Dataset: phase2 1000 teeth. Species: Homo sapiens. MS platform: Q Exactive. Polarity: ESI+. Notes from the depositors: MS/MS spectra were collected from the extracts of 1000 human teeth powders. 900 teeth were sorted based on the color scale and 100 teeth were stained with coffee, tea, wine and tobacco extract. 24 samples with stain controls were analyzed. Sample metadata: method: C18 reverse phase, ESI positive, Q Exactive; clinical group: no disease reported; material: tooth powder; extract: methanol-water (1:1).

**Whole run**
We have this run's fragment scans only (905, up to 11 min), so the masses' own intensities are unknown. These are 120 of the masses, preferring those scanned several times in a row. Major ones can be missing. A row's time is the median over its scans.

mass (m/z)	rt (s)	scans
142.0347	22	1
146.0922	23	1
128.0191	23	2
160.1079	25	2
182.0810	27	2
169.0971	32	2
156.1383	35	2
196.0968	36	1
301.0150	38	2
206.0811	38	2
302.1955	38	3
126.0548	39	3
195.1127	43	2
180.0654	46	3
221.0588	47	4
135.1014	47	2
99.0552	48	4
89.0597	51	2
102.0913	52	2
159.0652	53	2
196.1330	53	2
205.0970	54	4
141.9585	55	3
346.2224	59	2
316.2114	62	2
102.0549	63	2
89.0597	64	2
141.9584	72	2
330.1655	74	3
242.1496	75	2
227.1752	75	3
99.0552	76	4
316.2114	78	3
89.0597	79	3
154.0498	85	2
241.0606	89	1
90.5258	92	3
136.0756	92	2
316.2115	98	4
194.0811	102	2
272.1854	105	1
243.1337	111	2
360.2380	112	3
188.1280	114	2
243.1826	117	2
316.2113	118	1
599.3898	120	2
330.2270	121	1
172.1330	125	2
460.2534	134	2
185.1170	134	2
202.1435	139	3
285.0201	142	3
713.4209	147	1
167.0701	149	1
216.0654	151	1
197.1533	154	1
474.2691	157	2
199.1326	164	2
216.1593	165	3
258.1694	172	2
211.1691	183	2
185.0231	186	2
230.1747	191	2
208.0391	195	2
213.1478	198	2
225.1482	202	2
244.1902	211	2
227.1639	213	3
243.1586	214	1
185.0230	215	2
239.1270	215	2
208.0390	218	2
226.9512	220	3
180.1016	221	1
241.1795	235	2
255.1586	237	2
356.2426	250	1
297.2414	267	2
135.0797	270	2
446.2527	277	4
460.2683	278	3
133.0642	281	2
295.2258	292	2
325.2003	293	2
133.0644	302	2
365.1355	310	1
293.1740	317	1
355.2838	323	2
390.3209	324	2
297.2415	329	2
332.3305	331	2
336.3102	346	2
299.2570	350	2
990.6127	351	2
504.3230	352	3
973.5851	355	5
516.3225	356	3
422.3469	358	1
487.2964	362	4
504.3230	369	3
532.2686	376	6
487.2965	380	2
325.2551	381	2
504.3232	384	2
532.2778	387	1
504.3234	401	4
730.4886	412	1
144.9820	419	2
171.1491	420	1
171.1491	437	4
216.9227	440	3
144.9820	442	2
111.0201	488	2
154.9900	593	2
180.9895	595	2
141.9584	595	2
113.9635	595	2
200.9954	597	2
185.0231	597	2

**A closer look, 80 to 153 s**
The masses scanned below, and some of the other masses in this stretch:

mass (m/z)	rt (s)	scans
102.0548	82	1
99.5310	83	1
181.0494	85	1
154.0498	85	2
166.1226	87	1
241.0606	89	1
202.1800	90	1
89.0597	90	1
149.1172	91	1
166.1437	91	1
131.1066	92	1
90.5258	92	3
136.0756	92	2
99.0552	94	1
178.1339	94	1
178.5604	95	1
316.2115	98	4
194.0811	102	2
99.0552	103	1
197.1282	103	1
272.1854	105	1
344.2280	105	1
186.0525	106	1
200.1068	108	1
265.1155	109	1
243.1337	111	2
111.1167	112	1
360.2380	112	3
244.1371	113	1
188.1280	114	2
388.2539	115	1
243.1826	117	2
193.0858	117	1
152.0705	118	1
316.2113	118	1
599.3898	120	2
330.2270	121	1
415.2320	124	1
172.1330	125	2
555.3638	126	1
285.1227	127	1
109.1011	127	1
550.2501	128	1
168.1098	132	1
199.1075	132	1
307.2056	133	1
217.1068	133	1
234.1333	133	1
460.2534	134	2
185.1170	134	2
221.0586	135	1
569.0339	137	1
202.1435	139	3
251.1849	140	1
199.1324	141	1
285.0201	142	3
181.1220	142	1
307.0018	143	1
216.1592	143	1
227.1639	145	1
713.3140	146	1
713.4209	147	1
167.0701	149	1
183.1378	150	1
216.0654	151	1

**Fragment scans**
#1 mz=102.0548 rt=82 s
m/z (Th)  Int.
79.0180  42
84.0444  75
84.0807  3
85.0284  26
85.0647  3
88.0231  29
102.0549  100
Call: Ion C4H8NO2+, likely [M+H]+ of C4H7NO2; structure open.
Possible structures (probability): .gamma.-Amino-.beta.-hydroxybutyric acid, NCC(O)CC(=O)O as [M+H-H2O]+ (0.19) | 4-aminobut-2-enoic acid, NCC=CC(=O)O as [M+H]+ (0.04) | 3-iminobutanoic acid, CC(=N)CC(=O)O as [M+H]+ (0.03) | none of these (0.74)
Assigned peaks: 84.0444: C4H6NO+ (H2O lost) | 85.0284: C4H5O2+ (NH3 lost) | 102.0549: precursor

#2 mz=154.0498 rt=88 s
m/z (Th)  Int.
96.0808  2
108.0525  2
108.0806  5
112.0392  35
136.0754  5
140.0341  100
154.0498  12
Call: Ion C7H8NO3+, likely [M+H]+ of C7H7NO3; structure open. Class: Pyridines and derivatives.
Possible structures for C7H7NO3 [M+H]+ (probability): methyl 3-hydroxypyridine-2-carboxylate, COC(=O)c1ncccc1O (0.18) | none of these (0.82)
Assigned peaks: 112.0392: C5H6NO2+ (C2H2O lost) | 140.0341: C6H6NO3+ (CH2 lost) | 154.0498: precursor

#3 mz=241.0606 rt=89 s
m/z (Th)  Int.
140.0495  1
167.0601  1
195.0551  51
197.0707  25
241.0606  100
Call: Ion C13H9N2O3+, likely [M+H]+ of C13H8N2O3; structure open.
Assigned peaks: 195.0551: C12H7N2O+ (CH2O2 lost) | 197.0707: C12H9N2O+ (CO2 lost) | 241.0606: precursor

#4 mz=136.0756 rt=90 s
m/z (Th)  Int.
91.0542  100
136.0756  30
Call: Composition C8H10NO+; not identified further. Class: Benzene and substituted derivatives.
Assigned peaks: 91.0542: C7H7+ (CH3NO lost) | 136.0756: precursor

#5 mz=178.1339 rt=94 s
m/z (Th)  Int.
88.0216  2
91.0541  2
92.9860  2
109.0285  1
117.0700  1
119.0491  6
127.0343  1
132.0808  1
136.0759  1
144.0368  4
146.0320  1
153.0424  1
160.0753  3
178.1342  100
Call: Best ion formula, uncertain: C10H16N3+. This ion alone may not settle the call.

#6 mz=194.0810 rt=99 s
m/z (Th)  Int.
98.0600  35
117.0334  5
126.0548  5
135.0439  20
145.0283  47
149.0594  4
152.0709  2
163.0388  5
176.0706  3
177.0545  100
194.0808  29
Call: Tentative: Ferulamide (C10H11NO3, [M+H]+), COc1cc(C=CC(N)=O)ccc1O, or a close isomer. Class: Cinnamic acids and derivatives.
Assigned peaks: 117.0334: C8H5O+ (C2H7NO2 lost) | 145.0283: C9H5O2+ | 149.0594: C9H9O2+ (CH3NO lost) | 152.0709: C8H10NO2+ (C2H2O lost) | 163.0388: C9H7O3+ (CH5N lost) | 177.0545: C10H9O3+ (NH3 lost) | 194.0808: precursor

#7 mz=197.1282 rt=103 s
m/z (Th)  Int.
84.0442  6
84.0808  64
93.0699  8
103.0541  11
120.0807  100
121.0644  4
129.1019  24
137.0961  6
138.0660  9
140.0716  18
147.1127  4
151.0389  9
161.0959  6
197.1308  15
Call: Composition C10H17N2O2+; not identified further.
Assigned peaks: 84.0442: C4H6NO+ (C6H11NO lost) | 84.0808: C5H10N+ (C5H7NO2 lost) | 93.0699: C7H9+ (C3H8N2O2 lost) | 103.0541: C8H7+ | 120.0807: C8H10N+ (C2H7NO2 lost) | 129.1019: C6H13N2O+ (C4H4O lost) | 137.0961: C9H13O+ (CH4N2O lost)

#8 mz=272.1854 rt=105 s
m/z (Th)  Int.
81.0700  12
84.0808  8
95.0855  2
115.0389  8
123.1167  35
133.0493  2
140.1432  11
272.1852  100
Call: Composition C14H26NO4+; not identified further.
Assigned peaks: 81.0700: C6H9+ (C8H17NO4 lost) | 84.0808: C5H10N+ (C9H16O4 lost) | 95.0855: C7H11+ (C7H15NO4 lost) | 115.0389: C5H7O3+ (C9H19NO lost) | 123.1167: C9H15+ (C5H11NO4 lost) | 133.0493: C5H9O4+ (C9H17N lost) | 140.1432: C9H18N+ (C5H8O4 lost) | 272.1852: precursor

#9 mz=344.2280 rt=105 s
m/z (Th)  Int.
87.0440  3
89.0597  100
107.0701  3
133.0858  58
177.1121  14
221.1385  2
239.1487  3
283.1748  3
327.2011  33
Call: Best structure, with high confidence: heptaethylene glycol, OCCOCCOCCOCCOCCOCCOCCO (C14H30O8, [M+NH4]+). Class: Organooxygen compounds.
Possible structures for C14H30O8 [M+NH4]+ (probability): heptaethylene glycol, OCCOCCOCCOCCOCCOCCOCCO (0.96) | none of these (0.04)
Assigned peaks: 89.0597: C4H9O2+ from *CCOCCO | 133.0858: C6H13O3+ from *CCOCCOCCO | 177.1121: C8H17O4+ from *CCOCCOCCOCCO | 327.2011: C14H31O8+ (NH3 lost)

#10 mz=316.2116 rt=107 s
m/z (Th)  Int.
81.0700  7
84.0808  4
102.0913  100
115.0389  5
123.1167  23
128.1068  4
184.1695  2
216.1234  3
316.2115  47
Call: Ion C16H30NO5+, likely [M+H]+ of C16H29NO5; structure open. Class: Fatty Acyls.
Possible structures for C16H29NO5 [M+H]+ (probability): COC(=O)CCC(=O)OCCN1C(C)(C)CC(O)CC1(C)C (0.11) | CC1(C)CC(OC(=O)CCCC(=O)O)CC(C)(C)N1CCO (in silico) (0.03) | COC(=O)CCC(=O)OC1CC(C)(C)N(CCO)C(C)(C)C1 (in silico) (0.03) | none of these (0.83)
Assigned peaks: 81.0700: C6H9+ | 84.0808: C5H10N+ | 102.0913: C5H12NO+ | 115.0389: C5H7O3+ | 123.1167: C9H15+ (C7H15NO5 lost) | 128.1068: C7H14NO+ (C9H16O4 lost) | 316.2115: precursor

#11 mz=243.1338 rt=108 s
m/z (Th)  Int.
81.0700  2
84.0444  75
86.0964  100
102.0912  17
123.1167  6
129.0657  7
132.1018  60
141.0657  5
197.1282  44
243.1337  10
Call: Composition C11H19N2O4+; not identified further. Class: Carboxylic acids and derivatives.
Assigned peaks: 84.0444: C4H6NO+ (C7H13NO3 lost) | 86.0964: C5H12N+ (C6H7NO4 lost) | 102.0912: C5H12NO+ (C6H7NO3 lost) | 123.1167: C9H15+ (C2H4N2O4 lost) | 129.0657: C5H9N2O2+ (C6H10O2 lost) | 132.1018: C6H14NO2+ (C5H5NO2 lost) | 141.0657: C6H9N2O2+ (C5H10O2 lost) | 197.1282: C10H17N2O2+ (CH2O2 lost) | 243.1337: precursor

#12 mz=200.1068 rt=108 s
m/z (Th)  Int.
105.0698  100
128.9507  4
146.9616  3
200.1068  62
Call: Composition C13H14NO+; not identified further.
Possible structures for C13H14NO [M]+ (probability): 1-(2-phenylethyl)pyridin-1-ium-3-ol, Oc1ccc[n+](CCc2ccccc2)c1 (0.15) | 1-[(3-methylphenyl)methyl]pyridin-1-ium-3-ol, Cc1cccc(C[n+]2cccc(O)c2)c1 (0.14) | 1-[(2-methylphenyl)methyl]pyridin-1-ium-3-ol, Cc1ccccc1C[n+]1cccc(O)c1 (0.04) | none of these (0.67)
Assigned peaks: 105.0698: C8H9+ (C5H5NO lost) | 200.1068: precursor

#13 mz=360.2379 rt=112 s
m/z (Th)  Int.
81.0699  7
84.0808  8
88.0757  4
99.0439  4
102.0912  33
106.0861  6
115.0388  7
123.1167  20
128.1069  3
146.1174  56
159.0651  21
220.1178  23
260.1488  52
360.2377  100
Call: Ion C18H34NO6+, likely [M+H]+ of C18H33NO6; structure open. Class: Fatty Acyls.
Possible structures for C18H33NO6 [M+H]+ (probability): COC(=O)CCC(=O)OCCOCCN1C(C)(C)CC(O)CC1(C)C (in silico) (0.13) | COC(=O)CCC(=O)OC1CC(C)(C)N(OCC(C)(C)O)C(C)(C)C1 (0.07) | none of these (0.80)
Assigned peaks: 81.0699: C6H9+ | 84.0808: C5H10N+ | 88.0757: C4H10NO+ | 99.0439: C5H7O2+ | 102.0912: C5H12NO+ | 106.0861: C4H12NO2+ | 115.0388: C5H7O3+ | 123.1167: C9H15+ | 128.1069: C7H14NO+ | 146.1174: C7H16NO2+ | 159.0651: C7H11O4+ | 220.1178: C9H18NO5+ (C9H16O lost) | 260.1488: C12H22NO5+ (C6H12O lost) | 360.2377: precursor

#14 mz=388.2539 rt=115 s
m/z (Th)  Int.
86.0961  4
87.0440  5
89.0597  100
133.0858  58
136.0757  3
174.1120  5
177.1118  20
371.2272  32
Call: Best structure, with high confidence: Octaethylene glycol, OCCOCCOCCOCCOCCOCCOCCOCCO (C16H34O9, [M+NH4]+). Class: Organooxygen compounds.
Possible structures for C16H34O9 [M+NH4]+ (probability): Octaethylene glycol, OCCOCCOCCOCCOCCOCCOCCOCCO (0.91) | none of these (0.09)
Assigned peaks: 87.0440: C4H7O2+ | 89.0597: C4H9O2+ from *CCOCCO | 133.0858: C6H13O3+ from *CCOCCOCCO | 174.1120: C8H16NO3+ | 177.1118: C8H17O4+ from *CCOCCOCCOCCO | 371.2272: C16H35O9+ (NH3 lost)

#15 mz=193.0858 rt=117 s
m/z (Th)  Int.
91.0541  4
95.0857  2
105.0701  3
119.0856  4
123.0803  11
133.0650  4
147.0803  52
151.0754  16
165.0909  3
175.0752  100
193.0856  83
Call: Ion C11H13O3+, likely [M+H]+ of C11H12O3; structure open.
Possible structures for C11H12O3 [M+H]+ (probability): 5-Methylmellein, Cc1ccc(O)c2c1CC(C)OC2=O (0.13) | 8-methoxy-3-methyl-3,4-dihydro-1H-2-benzopyran-1-one, COc1cccc2c1C(=O)OC(C)C2 (0.13) | 8-hydroxy-3,7-dimethyl-3,4-dihydroisochromen-1-one, Cc1ccc2c(c1O)C(=O)OC(C)C2 (0.05) | 8-hydroxy-3,6-dimethyl-3,4-dihydroisochromen-1-one, Cc1cc(O)c2c(c1)CC(C)OC2=O (0.05) | none of these (0.64)
Assigned peaks: 123.0803: C8H11O+ (C3H2O2 lost) | 147.0803: C10H11O+ (CH2O2 lost) | 151.0754: C9H11O2+ (C2H2O lost) | 175.0752: C11H11O2+ (H2O lost) | 193.0856: precursor

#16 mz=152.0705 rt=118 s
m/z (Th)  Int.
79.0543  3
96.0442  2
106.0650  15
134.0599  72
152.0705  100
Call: Ion C8H10NO2+, likely [M+H]+ of C8H9NO2; structure open.
Assigned peaks: 79.0543: C6H7+ (C2H3NO2 lost) | 106.0650: C7H8N+ (CH2O2 lost) | 134.0599: C8H8NO+ (H2O lost) | 152.0705: precursor

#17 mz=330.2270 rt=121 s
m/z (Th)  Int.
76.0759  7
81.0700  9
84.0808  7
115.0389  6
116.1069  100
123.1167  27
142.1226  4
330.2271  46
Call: Ion C17H32NO5+, likely [M+H]+ of C17H31NO5; structure open. Class: Fatty Acyls.
Possible structures for C17H31NO5 [M+H]+ (probability): COCCN1C(C)(C)CC(OC(=O)CCCC(=O)O)CC1(C)C (in silico) (0.09) | COCCN1C(C)(C)CC(OC(=O)CCC(=O)OC)CC1(C)C (in silico) (0.06) | none of these (0.85)
Assigned peaks: 76.0759: C3H10NO+ | 81.0700: C6H9+ | 84.0808: C5H10N+ | 115.0389: C5H7O3+ | 116.1069: C6H14NO+ | 123.1167: C9H15+ | 142.1226: C8H16NO+ (C9H16O4 lost) | 330.2271: precursor

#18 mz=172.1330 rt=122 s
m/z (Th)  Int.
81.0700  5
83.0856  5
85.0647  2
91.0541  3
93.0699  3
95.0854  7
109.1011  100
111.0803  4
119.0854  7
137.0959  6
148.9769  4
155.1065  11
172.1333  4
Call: Ion C9H18NO2+, likely [M+NH4]+ of C9H14O2; structure open.
Assigned peaks: 81.0700: C6H9+ (C3H9NO2 lost) | 83.0856: C6H11+ (C3H7NO2 lost) | 95.0854: C7H11+ (C2H7NO2 lost) | 109.1011: C8H13+ (CH5NO2 lost) | 111.0803: C7H11O+ (C2H7NO lost) | 119.0854: C9H11+ (2 H2O + NH3 lost) | 137.0959: C9H13O+ (H2O + NH3 lost) | 155.1065: C9H15O2+ (NH3 lost) | 172.1333: precursor

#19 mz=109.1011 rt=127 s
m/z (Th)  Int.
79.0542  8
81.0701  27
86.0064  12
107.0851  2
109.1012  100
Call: Composition C8H13+; not identified further.
Assigned peaks: 79.0542: C6H7+ (C2H6 lost) | 81.0701: C6H9+ (C2H4 lost) | 109.1012: precursor

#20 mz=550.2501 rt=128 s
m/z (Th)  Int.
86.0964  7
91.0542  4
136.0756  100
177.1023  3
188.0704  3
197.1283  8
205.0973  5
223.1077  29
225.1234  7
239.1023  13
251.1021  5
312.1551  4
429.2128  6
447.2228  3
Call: Ion C25H36N5O9+, likely [M+H]+ of C25H35N5O9; structure open. Class: Polypeptides.
Possible structures for C25H35N5O9 [M+H]+ (probability): CC(C)CC(NC(=O)C1CCC(=O)N1)C(=O)NC(CO)C(=O)NC(Cc1ccc(O)cc1)C(=O)NCC(=O)O (in silico) (0.12) | CCC(C)C(NC(=O)C1CCC(=O)N1)C(=O)NC(CO)C(=O)NC(Cc1ccc(O)cc1)C(=O)NCC(=O)O (in silico) (0.04) | none of these (0.84)
Assigned peaks: 86.0964: C5H12N+ | 91.0542: C7H7+ | 136.0756: C8H10NO+ | 197.1283: C10H17N2O2+ | 205.0973: C11H13N2O2+ | 223.1077: C11H15N2O3+ | 225.1234: C11H17N2O3+ | 239.1023: C11H15N2O4+ | 251.1021: C12H15N2O4+ | 312.1551: C14H22N3O5+

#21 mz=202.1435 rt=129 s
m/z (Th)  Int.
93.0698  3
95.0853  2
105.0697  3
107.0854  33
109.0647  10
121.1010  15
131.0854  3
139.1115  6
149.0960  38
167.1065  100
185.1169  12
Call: Ion C10H20NO3+, likely [M+NH4]+ of C10H16O3; structure open. Class: Lactones.
Possible structures for C10H16O3 [M+NH4]+ (probability): CC(=O)CCCCC1CCC(=O)O1 (in silico) (0.17) | CC(=O)CCC1CC(=O)OC1(C)C (0.03) | 6,6-dimethyl-5-(2-oxopropyl)oxan-2-one, CC(=O)CC1CCC(=O)OC1(C)C (0.03) | none of these (0.77)
Assigned peaks: 107.0854: C8H11+ | 109.0647: C7H9O+ | 121.1010: C9H13+ | 139.1115: C9H15O+ (CH5NO2 lost) | 149.0960: C10H13O+ (2 H2O + NH3 lost) | 167.1065: C10H15O2+ (H2O + NH3 lost) | 185.1169: C10H17O3+ (NH3 lost)

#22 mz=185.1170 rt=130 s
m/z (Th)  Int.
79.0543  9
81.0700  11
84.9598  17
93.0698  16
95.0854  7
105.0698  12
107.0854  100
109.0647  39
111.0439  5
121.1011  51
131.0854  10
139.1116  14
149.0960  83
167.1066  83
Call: Comes out with scan 21, and the two masses fit one molecule, C10H16O3, as [M+NH4]+ there and [M+H]+ here. The ion is then C10H17O3+.
Assigned peaks: 79.0543: C6H7+ (C4H10O3 lost) | 81.0700: C6H9+ (C4H8O3 lost) | 93.0698: C7H9+ (C3H8O3 lost) | 95.0854: C7H11+ (C3H6O3 lost) | 105.0698: C8H9+ | 107.0854: C8H11+ (C2H6O3 lost) | 109.0647: C7H9O+ (C3H8O2 lost) | 111.0439: C6H7O2+ (C4H10O lost) | 121.1011: C9H13+ (CH2O2 + H2O lost) | 131.0854: C10H11+ (3 H2O lost) | 139.1116: C9H15O+ (CH2O2 lost) | 149.0960: C10H13O+ (2 H2O lost) | 167.1066: C10H15O2+ (H2O lost)

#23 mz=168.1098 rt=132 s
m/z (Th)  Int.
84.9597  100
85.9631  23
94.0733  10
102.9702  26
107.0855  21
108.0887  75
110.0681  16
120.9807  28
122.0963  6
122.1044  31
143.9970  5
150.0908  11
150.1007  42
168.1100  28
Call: Composition C10H15O2+; not identified further. The selected precursor is its M+1 isotope peak.

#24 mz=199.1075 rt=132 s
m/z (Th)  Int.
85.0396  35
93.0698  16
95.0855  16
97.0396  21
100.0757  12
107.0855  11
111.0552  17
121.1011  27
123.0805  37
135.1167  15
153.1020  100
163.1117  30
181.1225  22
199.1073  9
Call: Ion C9H15N2O3+, likely [M+H]+ of C9H14N2O3; structure open.
Possible structures for C9H14N2O3 [M+H]+ (probability): 2-[(2-isocyanoacetyl)amino]-4-methylpentanoic acid, [C-]#[N+]CC(=O)NC(CC(C)C)C(=O)O (0.21) | 2-[(2-cyanoacetyl)amino]-4-methylpentanoic acid, CC(C)CC(NC(=O)CC#N)C(=O)O (0.08) | none of these (0.71)
Assigned peaks: 85.0396: C3H5N2O+ (C6H10O2 lost) | 93.0698: C7H9+ (C2H6N2O3 lost) | 95.0855: C7H11+ (C2H4N2O3 lost) | 97.0396: C4H5N2O+ (C5H10O2 lost) | 100.0757: C5H10NO+ (C4H5NO2 lost) | 107.0855: C8H11+ (CH4N2O3 lost) | 111.0552: C5H7N2O+ (C4H8O2 lost) | 123.0805: C8H11O+ (CH4N2O2 lost) | 153.1020: C8H13N2O+ (CH2O2 lost) | 199.1073: precursor

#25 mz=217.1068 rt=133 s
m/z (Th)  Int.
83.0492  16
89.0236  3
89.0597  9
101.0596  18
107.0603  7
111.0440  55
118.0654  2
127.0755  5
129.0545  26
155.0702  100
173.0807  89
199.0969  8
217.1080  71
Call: Composition C10H17O5+; not identified further.
Assigned peaks: 83.0492: C5H7O+ (C5H10O4 lost) | 89.0597: C4H9O2+ (C6H8O3 lost) | 101.0596: C5H9O2+ (C5H8O3 lost) | 111.0440: C6H7O2+ (C4H10O3 lost) | 127.0755: C7H11O2+ (C3H6O3 lost) | 129.0545: C6H9O3+ (C4H8O2 lost) | 155.0702: C8H11O3+ (C2H6O2 lost) | 173.0807: C8H13O4+ (C2H4O lost) | 199.0969: C10H15O4+ (H2O lost) | 217.1080: precursor

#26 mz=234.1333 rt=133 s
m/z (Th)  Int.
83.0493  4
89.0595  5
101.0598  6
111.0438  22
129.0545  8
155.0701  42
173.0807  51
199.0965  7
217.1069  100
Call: Composition C10H20NO5+; not identified further.
Assigned peaks: 89.0595: C4H9O2+ (C6H11NO3 lost) | 101.0598: C5H9O2+ (C5H11NO3 lost) | 111.0438: C6H7O2+ | 129.0545: C6H9O3+ (C4H11NO2 lost) | 155.0701: C8H11O3+ | 173.0807: C8H13O4+ (C2H7NO lost) | 199.0965: C10H15O4+ (H2O + NH3 lost) | 217.1069: C10H17O5+ (NH3 lost)

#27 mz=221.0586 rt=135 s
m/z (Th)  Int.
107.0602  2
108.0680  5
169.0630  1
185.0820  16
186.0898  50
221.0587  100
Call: Ion C10H10ClN4+, likely [M+H]+ of C10H9ClN4; structure open.
Possible structures for C10H9ClN4 [M+H]+ (probability): 4-N-(6-chloropyridazin-3-yl)benzene-1,4-diamine, Nc1ccc(Nc2ccc(Cl)nn2)cc1 (0.23) | 4-N-(5-chloropyrimidin-2-yl)benzene-1,4-diamine, Nc1ccc(Nc2ncc(Cl)cn2)cc1 (0.04) | Nc1ccc(Nc2nccc(Cl)n2)cc1 (in silico) (0.03) | none of these (0.70)
Assigned peaks: 185.0820: C10H9N4+ (HCl lost) | 186.0898: C10H10N4+• | 221.0587: precursor

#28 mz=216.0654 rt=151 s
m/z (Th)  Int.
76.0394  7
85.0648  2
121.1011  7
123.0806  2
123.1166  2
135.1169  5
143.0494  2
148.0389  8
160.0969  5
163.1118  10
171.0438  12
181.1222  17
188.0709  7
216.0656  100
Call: Best ion formula, uncertain: C12H10NO3+.

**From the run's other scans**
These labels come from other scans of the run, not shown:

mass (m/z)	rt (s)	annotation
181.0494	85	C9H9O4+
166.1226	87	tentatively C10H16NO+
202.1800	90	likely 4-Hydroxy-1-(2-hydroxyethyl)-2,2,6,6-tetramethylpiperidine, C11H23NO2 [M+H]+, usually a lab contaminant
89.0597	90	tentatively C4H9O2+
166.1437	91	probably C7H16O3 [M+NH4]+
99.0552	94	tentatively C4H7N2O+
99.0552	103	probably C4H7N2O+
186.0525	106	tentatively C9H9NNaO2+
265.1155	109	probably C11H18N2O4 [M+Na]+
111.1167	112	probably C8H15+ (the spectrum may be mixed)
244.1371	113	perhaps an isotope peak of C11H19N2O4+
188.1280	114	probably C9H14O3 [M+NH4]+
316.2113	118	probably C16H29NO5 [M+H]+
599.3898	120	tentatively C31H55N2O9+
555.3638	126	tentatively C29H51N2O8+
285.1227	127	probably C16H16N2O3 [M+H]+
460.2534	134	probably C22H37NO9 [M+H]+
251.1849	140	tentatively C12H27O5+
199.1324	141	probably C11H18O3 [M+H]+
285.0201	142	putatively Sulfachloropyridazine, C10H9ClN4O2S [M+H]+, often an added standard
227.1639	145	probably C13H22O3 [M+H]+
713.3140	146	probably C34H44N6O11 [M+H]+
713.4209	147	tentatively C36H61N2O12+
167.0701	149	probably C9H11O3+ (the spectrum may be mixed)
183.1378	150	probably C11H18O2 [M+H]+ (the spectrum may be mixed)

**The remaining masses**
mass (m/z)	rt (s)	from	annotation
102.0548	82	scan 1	probably C4H7NO2 [M+H]+
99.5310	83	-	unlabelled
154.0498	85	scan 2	probably C7H7NO3 [M+H]+
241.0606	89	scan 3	probably C13H8N2O3 [M+H]+
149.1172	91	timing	probably [M+H]+ of the molecule that gives 166.1437 (C7H16O3)
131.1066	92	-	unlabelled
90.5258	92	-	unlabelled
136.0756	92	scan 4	C8H10NO+
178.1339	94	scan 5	tentatively C10H16N3+
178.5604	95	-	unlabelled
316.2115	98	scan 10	probably C16H29NO5 [M+H]+
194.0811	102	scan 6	tentatively Ferulamide or an isomer, C10H11NO3 [M+H]+
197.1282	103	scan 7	C10H17N2O2+
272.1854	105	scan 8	C14H26NO4+
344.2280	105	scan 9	heptaethylene glycol, C14H30O8 [M+NH4]+, usually a lab contaminant
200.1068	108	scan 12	C13H14NO+
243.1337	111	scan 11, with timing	probably [M+H]+ of the molecule that gives 265.1155 (C11H18N2O4)
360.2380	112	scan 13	probably C18H33NO6 [M+H]+
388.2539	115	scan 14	Octaethylene glycol, C16H34O9 [M+NH4]+, usually a lab contaminant
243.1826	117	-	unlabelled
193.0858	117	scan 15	probably C11H12O3 [M+H]+
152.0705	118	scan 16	probably C8H9NO2 [M+H]+
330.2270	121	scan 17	probably C17H31NO5 [M+H]+
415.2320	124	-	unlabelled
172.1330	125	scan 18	probably C9H14O2 [M+NH4]+
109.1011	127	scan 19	C8H13+
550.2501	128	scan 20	probably C25H35N5O9 [M+H]+
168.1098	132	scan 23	perhaps an isotope peak of C10H15O2+
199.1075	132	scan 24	probably C9H14N2O3 [M+H]+
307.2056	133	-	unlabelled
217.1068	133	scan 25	C10H17O5+
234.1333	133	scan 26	C10H20NO5+
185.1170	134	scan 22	probably C10H16O3 [M+H]+
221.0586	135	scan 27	probably C10H9ClN4 [M+H]+
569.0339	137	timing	probably [2M+H]+ of the molecule that gives 285.0201 (putatively Sulfachloropyridazine), often an added standard
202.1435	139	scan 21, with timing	probably [M+NH4]+ of the molecule that gives 185.1170 (C10H16O3)
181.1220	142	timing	probably [M+H-H2O]+ of the molecule that gives 199.1324 (C11H18O3)
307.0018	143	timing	probably [M+Na]+ of the molecule that gives 285.0201 (putatively Sulfachloropyridazine), often an added standard
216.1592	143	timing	probably [M+NH4]+ of the molecule that gives 199.1324 (C11H18O3)
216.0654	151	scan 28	tentatively C12H10NO3+

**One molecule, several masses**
- At 91 s, 2 masses probably come from one molecule, C7H16O3: 166.1437 [M+NH4]+ and 149.1172 [M+H]+.
- At 109 s, 2 masses probably come from one molecule, C11H18N2O4: 265.1155 [M+Na]+ and 243.1337 [M+H]+.
- At 134 s, 2 masses probably come from one molecule, C10H16O3: 185.1170 [M+H]+ and 202.1435 [M+NH4]+.
- At 141 s, 3 masses probably come from one molecule, C11H18O3: 199.1324 [M+H]+, 216.1592 [M+NH4]+ and 181.1220 [M+H-H2O]+.
- At 142 s, 3 masses probably come from one molecule, putatively Sulfachloropyridazine (C10H9ClN4O2S), often an added standard: 285.0201 [M+H]+, 307.0018 [M+Na]+ and 569.0339 [2M+H]+.